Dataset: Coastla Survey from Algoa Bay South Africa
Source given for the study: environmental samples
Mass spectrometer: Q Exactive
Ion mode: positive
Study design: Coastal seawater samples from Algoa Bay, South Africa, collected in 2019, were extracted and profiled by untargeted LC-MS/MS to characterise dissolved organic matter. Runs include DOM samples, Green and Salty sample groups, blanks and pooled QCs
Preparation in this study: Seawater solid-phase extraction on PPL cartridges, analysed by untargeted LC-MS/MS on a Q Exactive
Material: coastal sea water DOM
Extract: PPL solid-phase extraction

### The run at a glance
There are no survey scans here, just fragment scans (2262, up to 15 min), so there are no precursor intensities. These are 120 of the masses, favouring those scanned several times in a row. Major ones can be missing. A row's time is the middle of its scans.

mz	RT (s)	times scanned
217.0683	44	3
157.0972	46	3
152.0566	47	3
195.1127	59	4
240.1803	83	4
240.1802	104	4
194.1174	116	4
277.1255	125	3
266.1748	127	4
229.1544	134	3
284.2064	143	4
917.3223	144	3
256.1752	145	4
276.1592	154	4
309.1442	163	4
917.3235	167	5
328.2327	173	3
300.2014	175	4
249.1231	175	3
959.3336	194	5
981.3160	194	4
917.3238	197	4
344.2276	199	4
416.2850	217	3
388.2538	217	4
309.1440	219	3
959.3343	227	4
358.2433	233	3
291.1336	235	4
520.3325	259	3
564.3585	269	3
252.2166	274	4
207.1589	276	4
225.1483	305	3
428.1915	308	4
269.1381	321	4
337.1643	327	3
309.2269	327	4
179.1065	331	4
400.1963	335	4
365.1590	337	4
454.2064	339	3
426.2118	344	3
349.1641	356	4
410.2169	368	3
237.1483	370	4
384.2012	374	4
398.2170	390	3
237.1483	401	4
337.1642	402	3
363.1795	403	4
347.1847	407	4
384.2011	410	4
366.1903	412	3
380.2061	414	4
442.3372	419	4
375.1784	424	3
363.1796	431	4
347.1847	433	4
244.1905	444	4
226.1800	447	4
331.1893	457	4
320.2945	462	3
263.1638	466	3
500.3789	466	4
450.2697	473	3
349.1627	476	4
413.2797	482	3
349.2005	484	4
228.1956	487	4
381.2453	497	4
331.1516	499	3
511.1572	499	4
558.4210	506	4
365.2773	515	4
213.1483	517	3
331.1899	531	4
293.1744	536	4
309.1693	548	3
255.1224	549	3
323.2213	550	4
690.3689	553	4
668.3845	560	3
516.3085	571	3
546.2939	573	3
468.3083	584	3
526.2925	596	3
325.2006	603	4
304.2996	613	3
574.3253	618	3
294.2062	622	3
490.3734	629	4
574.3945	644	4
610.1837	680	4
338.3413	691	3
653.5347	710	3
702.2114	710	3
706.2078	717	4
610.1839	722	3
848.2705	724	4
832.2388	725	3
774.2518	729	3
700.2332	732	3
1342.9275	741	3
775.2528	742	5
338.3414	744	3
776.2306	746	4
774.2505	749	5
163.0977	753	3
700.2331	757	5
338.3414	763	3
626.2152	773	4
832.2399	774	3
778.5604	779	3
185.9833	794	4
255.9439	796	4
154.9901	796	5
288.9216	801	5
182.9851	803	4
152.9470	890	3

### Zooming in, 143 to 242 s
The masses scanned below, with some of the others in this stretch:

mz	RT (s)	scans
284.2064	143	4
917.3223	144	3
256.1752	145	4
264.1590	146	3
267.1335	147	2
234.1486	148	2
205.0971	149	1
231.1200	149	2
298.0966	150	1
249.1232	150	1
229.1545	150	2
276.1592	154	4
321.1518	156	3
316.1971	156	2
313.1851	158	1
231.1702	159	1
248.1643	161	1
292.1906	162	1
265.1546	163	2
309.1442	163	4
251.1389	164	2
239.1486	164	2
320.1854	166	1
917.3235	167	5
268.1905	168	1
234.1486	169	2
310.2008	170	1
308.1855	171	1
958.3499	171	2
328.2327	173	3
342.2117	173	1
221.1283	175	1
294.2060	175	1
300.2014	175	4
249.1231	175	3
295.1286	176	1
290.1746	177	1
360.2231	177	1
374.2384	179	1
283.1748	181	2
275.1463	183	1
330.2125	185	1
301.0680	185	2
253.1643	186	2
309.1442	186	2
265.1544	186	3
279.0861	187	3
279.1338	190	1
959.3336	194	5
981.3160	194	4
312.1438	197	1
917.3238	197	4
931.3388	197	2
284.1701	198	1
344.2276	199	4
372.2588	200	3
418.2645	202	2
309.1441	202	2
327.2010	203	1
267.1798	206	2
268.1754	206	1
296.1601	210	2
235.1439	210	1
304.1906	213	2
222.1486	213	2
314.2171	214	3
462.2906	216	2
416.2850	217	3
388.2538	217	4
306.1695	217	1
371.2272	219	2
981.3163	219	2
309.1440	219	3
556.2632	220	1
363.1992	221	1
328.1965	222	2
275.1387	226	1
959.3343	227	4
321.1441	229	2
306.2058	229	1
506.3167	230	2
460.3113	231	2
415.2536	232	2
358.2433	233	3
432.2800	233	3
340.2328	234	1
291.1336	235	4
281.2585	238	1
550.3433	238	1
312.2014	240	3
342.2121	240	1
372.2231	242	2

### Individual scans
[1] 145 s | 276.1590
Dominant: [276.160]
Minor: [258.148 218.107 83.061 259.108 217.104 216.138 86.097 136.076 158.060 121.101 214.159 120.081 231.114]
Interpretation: Ion C16H22NO3+, likely [M+H]+ of C16H21NO3; structure open.

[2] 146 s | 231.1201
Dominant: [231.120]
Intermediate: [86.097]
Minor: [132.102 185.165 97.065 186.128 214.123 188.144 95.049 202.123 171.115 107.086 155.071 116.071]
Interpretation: Fragments with one fitting formula: 107.086 C8H11+. Formula: undetermined. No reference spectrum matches.

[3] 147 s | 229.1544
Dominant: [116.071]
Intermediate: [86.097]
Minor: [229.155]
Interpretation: Tentatively H-Ile-Pro-OH, CCC(C)C(N)C(=O)N1CCCC1C(=O)O or a related isomer (C11H20N2O3, [M+H]+). Estimated probability 0.68.
Ranked candidates for C11H20N2O3 [M+H]+:
  H-Ile-Pro-OH, CCC(C)C(N)C(=O)N1CCCC1C(=O)O: 0.44
  Leucylproline, CC(C)CC(N)C(=O)N1CCCC1C(=O)O: 0.25
  1-[(2S)-2-aminohexanoyl]pyrrolidine-2-carboxylic acid, CCCCC(N)C(=O)N1CCCC1C(=O)O: 0.03
  not listed: 0.28
Peak assignments:
  m/z 86.097 C5H12N+
  m/z 116.071 C5H10NO2+
  m/z 229.155 C11H21N2O3+ (precursor)

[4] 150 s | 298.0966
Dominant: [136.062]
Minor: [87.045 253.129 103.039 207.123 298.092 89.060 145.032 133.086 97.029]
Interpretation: 5'-methylthioadenosine, CSCC1OC(n2cnc3c(N)ncnc32)C(O)C1O; C11H15N5O3S, [M+H]+. No standard was run. Estimated probability 0.92. Class: 5'-deoxyribonucleosides.
Ranked candidates for C11H15N5O3S [M+H]+:
  5'-methylthioadenosine, CSCC1OC(n2cnc3c(N)ncnc32)C(O)C1O: 0.92
  not listed: 0.08
Peak assignments:
  m/z 87.045 C4H7O2+
  m/z 136.062 C5H6N5+ protonated adenine

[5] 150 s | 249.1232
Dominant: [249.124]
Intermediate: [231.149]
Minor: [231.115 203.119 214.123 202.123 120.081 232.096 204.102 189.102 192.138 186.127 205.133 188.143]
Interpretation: Best ion formula, uncertain: C13H17N2O3+.

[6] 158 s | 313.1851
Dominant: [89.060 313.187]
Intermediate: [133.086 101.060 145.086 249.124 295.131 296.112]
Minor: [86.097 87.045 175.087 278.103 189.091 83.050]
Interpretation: Fragments with one fitting formula: 145.086 C7H13O3+, 133.086 C6H13O3+, 101.060 C5H9O2+, 89.060 C4H9O2+, 87.045 C4H7O2+, 86.097 C5H12N+, 83.050 C5H7O+. Formula: undetermined. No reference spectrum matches.

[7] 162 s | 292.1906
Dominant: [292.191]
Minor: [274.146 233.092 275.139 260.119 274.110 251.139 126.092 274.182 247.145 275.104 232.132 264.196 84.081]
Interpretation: Ion C17H26NO3+, likely [M+H]+ of C17H25NO3; structure open.

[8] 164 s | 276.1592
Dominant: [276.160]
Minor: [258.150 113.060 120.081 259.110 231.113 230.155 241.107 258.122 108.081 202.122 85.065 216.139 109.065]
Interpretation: Ion formula C16H22NO3+; adduct and structure open. Estimated probability 1.00.
Peak assignments:
  m/z 85.065 C5H9O+
  m/z 108.081 C7H10N+
  m/z 109.065 C7H9O+
  m/z 113.060 C6H9O2+
  m/z 120.081 C8H10N+
  m/z 202.122 C13H16NO+ (C3H6O2 lost)
  m/z 216.139 C14H18NO+ (C2H4O2 lost)
  m/z 230.155 C15H20NO+ (CH2O2 lost)
  m/z 258.150 C16H20NO2+ (H2O lost)
  m/z 276.160 C16H22NO3+ (precursor)

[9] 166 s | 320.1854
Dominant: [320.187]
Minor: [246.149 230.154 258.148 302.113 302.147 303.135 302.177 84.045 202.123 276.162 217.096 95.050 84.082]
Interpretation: Ion formula C18H26NO4+; adduct and structure open. Estimated probability 0.98.
Peak assignments:
  m/z 84.045 C4H6NO+
  m/z 84.082 C5H10N+
  m/z 95.050 C6H7O+
  m/z 202.123 C13H16NO+
  m/z 230.154 C15H20NO+ (C3H6O3 lost)
  m/z 246.149 C15H20NO2+ (C3H6O2 lost)
  m/z 320.187 C18H26NO4+ (precursor)

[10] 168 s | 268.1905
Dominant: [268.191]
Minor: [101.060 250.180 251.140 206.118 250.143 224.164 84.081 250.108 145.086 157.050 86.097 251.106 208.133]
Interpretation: Ion formula C15H26NO3+; adduct and structure open. Estimated probability 0.99.
Peak assignments:
  m/z 84.081 C5H10N+
  m/z 86.097 C5H12N+
  m/z 101.060 C5H9O2+
  m/z 145.086 C7H13O3+
  m/z 206.118 C12H16NO2+
  m/z 208.133 C12H18NO2+ (C3H8O lost)
  m/z 224.164 C13H22NO2+ (C2H4O lost)
  m/z 250.180 C15H24NO2+ (H2O lost)
  m/z 268.191 C15H26NO3+ (precursor)

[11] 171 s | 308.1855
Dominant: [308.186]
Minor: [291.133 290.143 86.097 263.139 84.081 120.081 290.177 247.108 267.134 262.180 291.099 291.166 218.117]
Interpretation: Best ion formula, uncertain: C17H26NO4+.

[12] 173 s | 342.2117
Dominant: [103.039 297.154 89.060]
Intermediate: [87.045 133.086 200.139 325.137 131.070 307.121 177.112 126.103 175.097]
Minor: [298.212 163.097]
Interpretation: Ion C14H32NO8+, likely [M+NH4]+ of C14H28O8; structure open. Estimated probability 0.94.
Peak assignments:
  m/z 87.045 C4H7O2+
  m/z 89.060 C4H9O2+
  m/z 103.039 C4H7O3+
  m/z 131.070 C6H11O3+
  m/z 133.086 C6H13O3+
  m/z 163.097 C7H15O4+
  m/z 175.097 C8H15O4+

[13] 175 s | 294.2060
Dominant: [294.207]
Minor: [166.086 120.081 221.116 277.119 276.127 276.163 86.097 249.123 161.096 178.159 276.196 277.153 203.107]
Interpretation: Ion C17H28NO3+, likely [M+H]+ of C17H27NO3; structure open. Estimated probability 0.80.
Peak assignments:
  m/z 86.097 C5H12N+
  m/z 120.081 C8H10N+
  m/z 161.096 C11H13O+
  m/z 166.086 C9H12NO2+
  m/z 178.159 C12H20N+
  m/z 276.196 C17H26NO2+ (H2O lost)
  m/z 294.207 C17H28NO3+ (precursor)

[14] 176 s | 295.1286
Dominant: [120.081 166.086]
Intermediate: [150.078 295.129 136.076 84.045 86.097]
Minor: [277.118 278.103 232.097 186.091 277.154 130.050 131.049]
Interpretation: Likely Glutamylphenylalanine, NC(CCC(=O)NC(Cc1ccccc1)C(=O)O)C(=O)O (C14H18N2O5, [M+H]+). Estimated probability 0.77. Class: Carboxylic acids and derivatives.
Ranked candidates for C14H18N2O5 [M+H]+:
  Glutamylphenylalanine, NC(CCC(=O)NC(Cc1ccccc1)C(=O)O)C(=O)O: 0.77
  not listed: 0.23
Peak assignments:
  m/z 84.045 C4H6NO+
  m/z 86.097 C5H12N+
  m/z 120.081 C8H10N+ phenylalanine immonium
  m/z 130.050 C5H8NO3+ (*C(=O)CCC(N)C(=O)O)
  m/z 131.049 C9H7O+
  m/z 136.076 C8H10NO+
  m/z 166.086 C9H12NO2+ (*NC(Cc1ccccc1)C(=O)O)
  m/z 186.091 C12H12NO+
  m/z 232.097 C13H14NO3+ (CH5NO2 lost)
  m/z 277.118 C14H17N2O4+ (H2O lost)
  m/z 278.103 C14H16NO5+ (NH3 lost)
  m/z 295.129 C14H19N2O5+ (precursor)

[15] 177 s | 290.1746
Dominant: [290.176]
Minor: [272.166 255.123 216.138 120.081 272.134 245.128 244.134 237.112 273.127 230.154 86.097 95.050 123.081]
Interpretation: Ion formula C17H24NO3+; adduct and structure open. Estimated probability 0.96.
Peak assignments:
  m/z 86.097 C5H12N+
  m/z 95.050 C6H7O+
  m/z 120.081 C8H10N+
  m/z 123.081 C8H11O+
  m/z 216.138 C14H18NO+ (C3H6O2 lost)
  m/z 230.154 C15H20NO+ (C2H4O2 lost)
  m/z 244.134 C15H18NO2+ (C2H6O lost)
  m/z 272.166 C17H22NO2+ (H2O lost)
  m/z 290.176 C17H24NO3+ (precursor)

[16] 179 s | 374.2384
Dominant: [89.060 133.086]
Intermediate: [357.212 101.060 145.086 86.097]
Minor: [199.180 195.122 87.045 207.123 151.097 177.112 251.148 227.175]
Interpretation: Ion formula C15H36NO9+; adduct and structure open. Estimated probability 1.00. Class: Glycerolipids.
Peak assignments:
  m/z 87.045 C4H7O2+
  m/z 89.060 C4H9O2+
  m/z 101.060 C5H9O2+
  m/z 133.086 C6H13O3+
  m/z 145.086 C7H13O3+
  m/z 151.097 C6H15O4+
  m/z 177.112 C8H17O4+
  m/z 195.122 C8H19O5+
  m/z 357.212 C15H33O9+ (NH3 lost)

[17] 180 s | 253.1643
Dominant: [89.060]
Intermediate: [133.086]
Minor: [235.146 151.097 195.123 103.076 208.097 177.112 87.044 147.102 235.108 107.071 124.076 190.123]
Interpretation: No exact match. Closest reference: Tetraethyleneglycol monobutyl ether, CCCCOCCOCCOCCOCCO ([M+H]+ 251.1853), shifted by +1.9793 (+O -CH2). (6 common, 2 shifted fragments) That gives C11H24O6 ([M+H]+). The link is tentative.
Peak assignments:
  m/z 87.044 C4H7O2+
  m/z 89.060 C4H9O2+
  m/z 103.076 C5H11O2+
  m/z 107.071 C4H11O3+
  m/z 133.086 C6H13O3+
  m/z 147.102 C7H15O3+
  m/z 151.097 C6H15O4+
  m/z 177.112 C8H17O4+ (C3H8O2 lost)
  m/z 195.123 C8H19O5+ (C3H6O lost)

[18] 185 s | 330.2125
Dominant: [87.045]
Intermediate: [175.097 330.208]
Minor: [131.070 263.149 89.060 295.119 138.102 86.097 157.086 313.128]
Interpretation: Fragments with one fitting formula: 87.045 C4H7O2+. Formula: undetermined. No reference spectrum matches.

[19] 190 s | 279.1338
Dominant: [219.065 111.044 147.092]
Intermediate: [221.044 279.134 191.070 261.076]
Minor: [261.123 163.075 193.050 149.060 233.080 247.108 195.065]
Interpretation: Ion formula C14H19N2O4+; adduct and structure open. Estimated probability 0.97.
Peak assignments:
  m/z 111.044 C6H7O2+
  m/z 147.092 C9H11N2+
  m/z 149.060 C9H9O2+
  m/z 163.075 C10H11O2+
  m/z 191.070 C11H11O3+ (C3H8N2O lost)
  m/z 193.050 C10H9O4+ (C4H10N2 lost)
  m/z 195.065 C10H11O4+ (C4H8N2 lost)
  m/z 219.065 C12H11O4+ (C2H8N2 lost)
  m/z 247.108 C13H15N2O3+ (CH4O lost)
  m/z 261.123 C14H17N2O3+ (H2O lost)
  m/z 279.134 C14H19N2O4+ (precursor)

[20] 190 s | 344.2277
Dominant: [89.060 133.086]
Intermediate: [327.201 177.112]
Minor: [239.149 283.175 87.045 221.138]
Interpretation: heptaethylene glycol, OCCOCCOCCOCCOCCOCCOCCO; C14H30O8, [M+NH4]+. No standard was run. Estimated probability 0.96.
Ranked candidates for C14H30O8 [M+NH4]+:
  heptaethylene glycol, OCCOCCOCCOCCOCCOCCOCCO: 0.96
  not listed: 0.04
Peak assignments:
  m/z 89.060 C4H9O2+ (*CCOCCO)
  m/z 133.086 C6H13O3+ (*CCOCCOCCO)
  m/z 177.112 C8H17O4+ (*CCOCCOCCOCCO)

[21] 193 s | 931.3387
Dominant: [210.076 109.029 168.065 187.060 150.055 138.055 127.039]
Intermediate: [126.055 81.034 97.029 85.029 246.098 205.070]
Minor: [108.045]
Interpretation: Fragments with one fitting formula: 138.055 C7H8NO2+, 127.039 C6H7O3+, 126.055 C6H8NO2+, 109.029 C6H5O2+, 108.045 C6H6NO+, 97.029 C5H5O2+, 85.029 C4H5O2+, 81.034 C5H5O+. Formula: undetermined. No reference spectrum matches.

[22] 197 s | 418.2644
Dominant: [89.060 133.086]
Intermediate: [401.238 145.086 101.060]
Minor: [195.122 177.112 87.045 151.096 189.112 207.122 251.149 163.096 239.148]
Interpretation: Ion C17H40NO10+, likely [M+NH4]+ of C17H36O10; structure open. Estimated probability 1.00.
Ranked candidates for C17H36O10 [M+NH4]+:
  OCCOCCOCCOCCOCCOCC(O)COCCOCCO (in silico): 0.08
  OCCOCCOCCOCCOCC(O)COCCOCCOCCO (in silico): 0.07
  not listed: 0.85
Peak assignments:
  m/z 87.045 C4H7O2+
  m/z 89.060 C4H9O2+
  m/z 101.060 C5H9O2+
  m/z 133.086 C6H13O3+
  m/z 145.086 C7H13O3+
  m/z 151.096 C6H15O4+
  m/z 163.096 C7H15O4+
  m/z 177.112 C8H17O4+
  m/z 189.112 C9H17O4+
  m/z 195.122 C8H19O5+

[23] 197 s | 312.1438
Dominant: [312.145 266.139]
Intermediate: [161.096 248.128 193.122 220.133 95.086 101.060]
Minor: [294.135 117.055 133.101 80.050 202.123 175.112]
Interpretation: [M+H]+ of 3-Pyrrolidineacetic acid, 2-carboxy-4-[(1Z,3E,5R)-5-carboxy-1-methyl-1,3-hexadien-1-yl]-, (2S,3S,4S)- (C15H21NO6); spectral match. CC(=CC=CC(C)C(=O)O)C1CNC(C(=O)O)C1CC(=O)O.
Peak assignments:
  m/z 80.050 C5H6N+
  m/z 95.086 C7H11+
  m/z 133.101 C10H13+
  m/z 161.096 C11H13O+
  m/z 175.112 C12H15O+
  m/z 193.122 C12H17O2+
  m/z 202.123 C13H16NO+
  m/z 220.133 C13H18NO2+ (C2H4O4 lost)
  m/z 248.128 C14H18NO3+ (CH2O2 + H2O lost)
  m/z 266.139 C14H20NO4+ (CH2O2 lost)
  m/z 294.135 C15H20NO5+ (H2O lost)
  m/z 312.145 C15H22NO6+ (precursor)

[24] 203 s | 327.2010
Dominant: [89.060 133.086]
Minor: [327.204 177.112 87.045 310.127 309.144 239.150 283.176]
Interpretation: This mass peaks at the same time as that of scan 20, and the two masses fit one molecule, C14H30O8, as [M+NH4]+ there and [M+H]+ here. That would make the ion C14H31O8+.
Peak assignments:
  m/z 89.060 C4H9O2+
  m/z 133.086 C6H13O3+
  m/z 177.112 C8H17O4+
  m/z 327.204 C14H31O8+ (precursor)

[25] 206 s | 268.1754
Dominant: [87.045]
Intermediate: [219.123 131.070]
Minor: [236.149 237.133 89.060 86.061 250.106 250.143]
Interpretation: Ion formula C11H26NO6+; adduct and structure open. Estimated probability 1.00.
Peak assignments:
  m/z 87.045 C4H7O2+
  m/z 131.070 C6H11O3+
  m/z 219.123 C10H19O5+
  m/z 236.149 C10H22NO5+ (CH4O lost)
  m/z 237.133 C10H21O6+ (CH5N lost)

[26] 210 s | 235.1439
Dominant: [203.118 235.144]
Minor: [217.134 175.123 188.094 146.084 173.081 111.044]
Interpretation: Ion C13H19N2O2+, likely [M+H]+ of C13H18N2O2; structure open. Estimated probability 0.73.
Peak assignments:
  m/z 175.123 C11H15N2+ (C2H4O2 lost)
  m/z 203.118 C12H15N2O+ (CH4O lost)
  m/z 217.134 C13H17N2O+ (H2O lost)
  m/z 235.144 C13H19N2O2+ (precursor)

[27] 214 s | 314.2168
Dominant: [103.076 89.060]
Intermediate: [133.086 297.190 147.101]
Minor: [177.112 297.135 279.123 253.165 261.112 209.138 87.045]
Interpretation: Ion C13H32NO7+, likely [M+NH4]+ of C13H28O7; structure open. Estimated probability 0.98.
Ranked candidates for C13H28O7 [M+NH4]+:
  hexaethylene glycol monomethyl ether, COCCOCCOCCOCCOCCOCCO: 0.46
  not listed: 0.54
Peak assignments:
  m/z 89.060 C4H9O2+
  m/z 103.076 C5H11O2+
  m/z 133.086 C6H13O3+
  m/z 147.101 C7H15O3+

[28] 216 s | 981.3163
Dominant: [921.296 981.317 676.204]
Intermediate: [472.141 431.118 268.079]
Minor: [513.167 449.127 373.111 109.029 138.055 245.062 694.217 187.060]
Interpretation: Fragments with one fitting formula: 109.029 C6H5O2+. Formula: undetermined. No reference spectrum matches.

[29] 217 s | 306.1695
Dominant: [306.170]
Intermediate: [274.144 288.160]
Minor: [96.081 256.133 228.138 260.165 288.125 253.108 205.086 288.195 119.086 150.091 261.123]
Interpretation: Ion C17H24NO4+, likely [M+H]+ of C17H23NO4; structure open. Estimated probability 0.87.
Peak assignments:
  m/z 96.081 C6H10N+
  m/z 119.086 C9H11+
  m/z 150.091 C9H12NO+
  m/z 205.086 C12H13O3+
  m/z 228.138 C15H18NO+ (C2H6O3 lost)
  m/z 256.133 C16H18NO2+
  m/z 260.165 C16H22NO2+ (CH2O2 lost)
  m/z 274.144 C16H20NO3+ (CH4O lost)
  m/z 288.160 C17H22NO3+ (H2O lost)
  m/z 306.170 C17H24NO4+ (precursor)

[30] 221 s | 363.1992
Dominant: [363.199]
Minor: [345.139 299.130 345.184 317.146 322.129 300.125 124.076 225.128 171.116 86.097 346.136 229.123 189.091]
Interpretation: Fragments with one fitting formula: 124.076 C7H10NO+, 86.097 C5H12N+. Formula: undetermined. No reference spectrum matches.

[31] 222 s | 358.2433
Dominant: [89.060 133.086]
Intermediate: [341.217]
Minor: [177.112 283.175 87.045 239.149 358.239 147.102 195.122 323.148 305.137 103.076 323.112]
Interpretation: Ion C15H36NO8+, likely [M+NH4]+ of C15H32O8; structure open. Estimated probability 0.96.
Ranked candidates for C15H32O8 [M+NH4]+:
  COCCOCCOCCOCCOCCOCCOCCO: 0.08
  OCCCOCCOCCOCCOCCOCCOCCO: 0.05
  not listed: 0.87
Peak assignments:
  m/z 87.045 C4H7O2+
  m/z 89.060 C4H9O2+
  m/z 133.086 C6H13O3+
  m/z 147.102 C7H15O3+
  m/z 177.112 C8H17O4+
  m/z 195.122 C8H19O5+
  m/z 239.149 C10H23O6+
  m/z 283.175 C12H27O7+ (C3H9NO lost)
  m/z 341.217 C15H33O8+ (NH3 lost)

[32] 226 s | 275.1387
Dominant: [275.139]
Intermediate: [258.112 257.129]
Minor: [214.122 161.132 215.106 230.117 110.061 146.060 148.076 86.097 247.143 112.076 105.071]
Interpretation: Ion formula C15H19N2O3+; adduct and structure open. Estimated probability 0.99.
Peak assignments:
  m/z 86.097 C5H12N+
  m/z 105.071 C8H9+
  m/z 110.061 C6H8NO+
  m/z 112.076 C6H10NO+
  m/z 146.060 C9H8NO+
  m/z 148.076 C9H10NO+
  m/z 161.132 C12H17+
  m/z 214.122 C14H16NO+ (CH3NO2 lost)
  m/z 215.106 C14H15O2+ (CH4N2O lost)
  m/z 230.117 C14H16NO2+ (CH3NO lost)
  m/z 257.129 C15H17N2O2+ (H2O lost)
  m/z 258.112 C15H16NO3+ (NH3 lost)
  m/z 275.139 C15H19N2O3+ (precursor)

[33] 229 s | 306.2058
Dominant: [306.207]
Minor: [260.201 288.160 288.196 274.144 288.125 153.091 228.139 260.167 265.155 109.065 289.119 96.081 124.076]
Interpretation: Ion formula C18H28NO3+; adduct and structure open. Estimated probability 0.99.
Peak assignments:
  m/z 96.081 C6H10N+
  m/z 109.065 C7H9O+
  m/z 124.076 C7H10NO+
  m/z 153.091 C9H13O2+
  m/z 228.139 C15H18NO+
  m/z 288.196 C18H26NO2+ (H2O lost)
  m/z 306.207 C18H28NO3+ (precursor)

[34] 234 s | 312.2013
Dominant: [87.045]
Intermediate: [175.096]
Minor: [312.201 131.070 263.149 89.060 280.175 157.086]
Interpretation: Ion C13H30NO7+, likely [M+NH4]+ of C13H26O7; structure open. Estimated probability 0.99.
Ranked candidates for C13H26O7 [M+NH4]+:
  COCCOCCOCCOCCOCCOC(C)=O: 0.18
  2-methoxy-1,4,7,10,13,16-hexaoxacyclooctadecane, COC1COCCOCCOCCOCCOCCO1: 0.07
  COCCOCCOCCOCCOCCOCC=O: 0.03
  not listed: 0.72
Peak assignments:
  m/z 87.045 C4H7O2+
  m/z 89.060 C4H9O2+
  m/z 131.070 C6H11O3+
  m/z 263.149 C12H23O6+
  m/z 280.175 C12H26NO6+ (CH4O lost)
  m/z 312.201 C13H30NO7+ (precursor)

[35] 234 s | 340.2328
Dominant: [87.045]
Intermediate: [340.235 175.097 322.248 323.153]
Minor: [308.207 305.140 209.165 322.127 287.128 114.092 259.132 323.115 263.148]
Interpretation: Ion formula C15H34NO7+; adduct and structure open. This ion alone may not settle the call. Estimated probability 0.96.
Peak assignments:
  m/z 87.045 C4H7O2+
  m/z 114.092 C6H12NO+
  m/z 175.097 C8H15O4+
  m/z 308.207 C14H30NO6+ (CH4O lost)
  m/z 340.235 C15H34NO7+ (precursor)

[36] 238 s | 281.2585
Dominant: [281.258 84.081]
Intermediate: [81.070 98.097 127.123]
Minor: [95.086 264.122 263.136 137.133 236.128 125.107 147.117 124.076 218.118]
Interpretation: Ion formula C17H33N2O+; adduct and structure open. Estimated probability 0.99.
Peak assignments:
  m/z 81.070 C6H9+
  m/z 84.081 C5H10N+
  m/z 95.086 C7H11+
  m/z 98.097 C6H12N+
  m/z 124.076 C7H10NO+
  m/z 125.107 C7H13N2+
  m/z 127.123 C7H15N2+
  m/z 137.133 C10H17+
  m/z 147.117 C11H15+
  m/z 281.258 C17H33N2O+ (precursor)

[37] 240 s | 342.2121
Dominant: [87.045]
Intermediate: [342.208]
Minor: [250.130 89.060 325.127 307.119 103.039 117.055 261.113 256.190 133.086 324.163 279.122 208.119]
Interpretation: Ion C14H32NO8+, likely [M+NH4]+ of C14H28O8; structure open. Estimated probability 0.96.
Peak assignments:
  m/z 87.045 C4H7O2+
  m/z 89.060 C4H9O2+
  m/z 103.039 C4H7O3+
  m/z 117.055 C5H9O3+
  m/z 133.086 C6H13O3+
  m/z 208.119 C8H18NO5+

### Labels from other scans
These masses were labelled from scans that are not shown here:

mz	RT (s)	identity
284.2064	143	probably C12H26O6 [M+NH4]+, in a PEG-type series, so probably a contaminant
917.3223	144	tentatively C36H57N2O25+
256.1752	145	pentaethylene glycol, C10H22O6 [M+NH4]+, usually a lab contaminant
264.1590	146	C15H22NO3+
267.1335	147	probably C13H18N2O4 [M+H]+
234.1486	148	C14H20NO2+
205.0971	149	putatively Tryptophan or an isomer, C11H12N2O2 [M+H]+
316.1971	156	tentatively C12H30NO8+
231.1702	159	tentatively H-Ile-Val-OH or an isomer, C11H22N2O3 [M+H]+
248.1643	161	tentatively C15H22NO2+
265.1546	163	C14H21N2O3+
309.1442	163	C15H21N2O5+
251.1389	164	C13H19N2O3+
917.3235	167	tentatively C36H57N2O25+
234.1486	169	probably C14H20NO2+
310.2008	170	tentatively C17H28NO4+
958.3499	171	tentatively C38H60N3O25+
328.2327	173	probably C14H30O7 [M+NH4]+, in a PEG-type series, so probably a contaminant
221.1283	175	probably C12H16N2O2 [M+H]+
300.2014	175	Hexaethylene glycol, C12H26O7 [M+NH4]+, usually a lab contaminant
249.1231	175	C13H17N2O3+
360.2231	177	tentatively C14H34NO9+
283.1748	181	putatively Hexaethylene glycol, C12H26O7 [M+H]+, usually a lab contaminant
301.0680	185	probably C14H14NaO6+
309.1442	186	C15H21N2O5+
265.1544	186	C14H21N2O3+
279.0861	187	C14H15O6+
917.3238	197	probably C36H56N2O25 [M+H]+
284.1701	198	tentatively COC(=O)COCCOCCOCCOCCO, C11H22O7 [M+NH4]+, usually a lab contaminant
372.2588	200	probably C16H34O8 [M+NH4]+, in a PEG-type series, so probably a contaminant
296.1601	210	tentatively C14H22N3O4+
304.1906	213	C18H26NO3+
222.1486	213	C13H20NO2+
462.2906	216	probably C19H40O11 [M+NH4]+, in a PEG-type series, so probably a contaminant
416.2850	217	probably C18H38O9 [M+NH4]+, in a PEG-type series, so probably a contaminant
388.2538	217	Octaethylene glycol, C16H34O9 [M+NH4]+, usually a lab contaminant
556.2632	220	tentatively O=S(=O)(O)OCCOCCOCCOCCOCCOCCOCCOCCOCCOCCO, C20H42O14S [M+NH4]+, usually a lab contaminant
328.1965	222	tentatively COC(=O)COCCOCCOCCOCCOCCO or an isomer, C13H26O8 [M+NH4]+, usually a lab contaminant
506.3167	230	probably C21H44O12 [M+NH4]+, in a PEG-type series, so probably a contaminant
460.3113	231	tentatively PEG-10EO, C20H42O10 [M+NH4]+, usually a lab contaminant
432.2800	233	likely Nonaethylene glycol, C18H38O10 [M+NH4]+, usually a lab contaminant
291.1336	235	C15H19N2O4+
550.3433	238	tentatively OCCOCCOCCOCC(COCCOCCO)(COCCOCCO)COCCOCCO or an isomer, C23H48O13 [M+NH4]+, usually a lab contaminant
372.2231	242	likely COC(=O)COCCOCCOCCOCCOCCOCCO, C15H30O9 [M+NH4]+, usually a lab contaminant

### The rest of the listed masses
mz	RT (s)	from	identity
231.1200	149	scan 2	unknown
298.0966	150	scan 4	5'-methylthioadenosine, C11H15N5O3S [M+H]+
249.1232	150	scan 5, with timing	probably [M+H-H2O]+ of the molecule that gives 267.1335 (C13H18N2O4)
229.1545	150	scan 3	tentatively H-Ile-Pro-OH or an isomer, C11H20N2O3 [M+H]+
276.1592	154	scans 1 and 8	probably C16H21NO3 [M+H]+
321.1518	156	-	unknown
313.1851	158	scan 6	unknown
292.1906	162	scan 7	probably C17H25NO3 [M+H]+
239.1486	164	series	likely an ethoxylated polymer, one of a series with steps of C2H4O
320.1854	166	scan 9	C18H26NO4+
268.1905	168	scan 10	C15H26NO3+
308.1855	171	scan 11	tentatively C17H26NO4+
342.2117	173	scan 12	probably C14H28O8 [M+NH4]+
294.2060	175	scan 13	probably C17H27NO3 [M+H]+
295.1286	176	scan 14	likely Glutamylphenylalanine, C14H18N2O5 [M+H]+
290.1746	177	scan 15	C17H24NO3+
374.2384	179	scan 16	C15H36NO9+, in a PEG-type series, so probably a contaminant
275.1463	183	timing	probably [M+Na]+ of the molecule that gives 253.1643 (C11H24O6)
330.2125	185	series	likely an ethoxylated polymer, one of a series with steps of C2H4O
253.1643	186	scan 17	probably C11H24O6 [M+H]+
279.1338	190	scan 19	C14H19N2O4+
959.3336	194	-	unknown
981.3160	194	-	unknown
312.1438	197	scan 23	putatively 3-Pyrrolidineacetic acid, 2-carboxy-4-[(1Z,3E,5R)-5-carboxy-1-methyl-1,3-hexadien-1-yl]-, (2S,3S,4S)-, C15H21NO6 [M+H]+
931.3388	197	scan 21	unknown
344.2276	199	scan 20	heptaethylene glycol, C14H30O8 [M+NH4]+, usually a lab contaminant
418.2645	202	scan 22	probably C17H36O10 [M+NH4]+, in a PEG-type series, so probably a contaminant
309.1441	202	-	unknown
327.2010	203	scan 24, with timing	probably [M+H]+ of the molecule that gives 344.2276 (heptaethylene glycol), usually a lab contaminant
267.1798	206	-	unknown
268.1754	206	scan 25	C11H26NO6+
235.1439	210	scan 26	probably C13H18N2O2 [M+H]+
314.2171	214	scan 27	probably C13H28O7 [M+NH4]+, in a PEG-type series, so probably a contaminant
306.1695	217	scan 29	probably C17H23NO4 [M+H]+
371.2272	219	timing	probably [M+H]+ of the molecule that gives 388.2538 (Octaethylene glycol), usually a lab contaminant
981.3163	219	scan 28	unknown
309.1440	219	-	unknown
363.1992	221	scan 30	unknown
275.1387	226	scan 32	C15H19N2O3+
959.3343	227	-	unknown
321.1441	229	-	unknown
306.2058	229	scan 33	C18H28NO3+
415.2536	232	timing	probably [M+H]+ of the molecule that gives 432.2800 (likely Nonaethylene glycol), usually a lab contaminant
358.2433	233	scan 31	probably C15H32O8 [M+NH4]+, in a PEG-type series, so probably a contaminant
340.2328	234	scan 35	probably C15H34NO7+
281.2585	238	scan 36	C17H33N2O+
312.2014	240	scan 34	probably C13H26O7 [M+NH4]+
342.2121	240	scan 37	probably C14H28O8 [M+NH4]+, in a PEG-type series, so probably a contaminant

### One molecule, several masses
- At 147 s, 2 masses probably come from one molecule, C13H18N2O4: 267.1335 [M+H]+ and 249.1232 [M+H-H2O]+.
- At 186 s, 2 masses probably come from one molecule, C11H24O6: 253.1643 [M+H]+ and 275.1463 [M+Na]+.
- At 199 s, 2 masses probably come from one molecule, heptaethylene glycol (C14H30O8), usually a lab contaminant: 344.2276 [M+NH4]+ and 327.2010 [M+H]+.
- At 217 s, 2 masses probably come from one molecule, Octaethylene glycol (C16H34O9), usually a lab contaminant: 388.2538 [M+NH4]+ and 371.2272 [M+H]+.
- At 233 s, 2 masses probably come from one molecule, likely Nonaethylene glycol (C18H38O10), usually a lab contaminant: 432.2800 [M+NH4]+ and 415.2536 [M+H]+.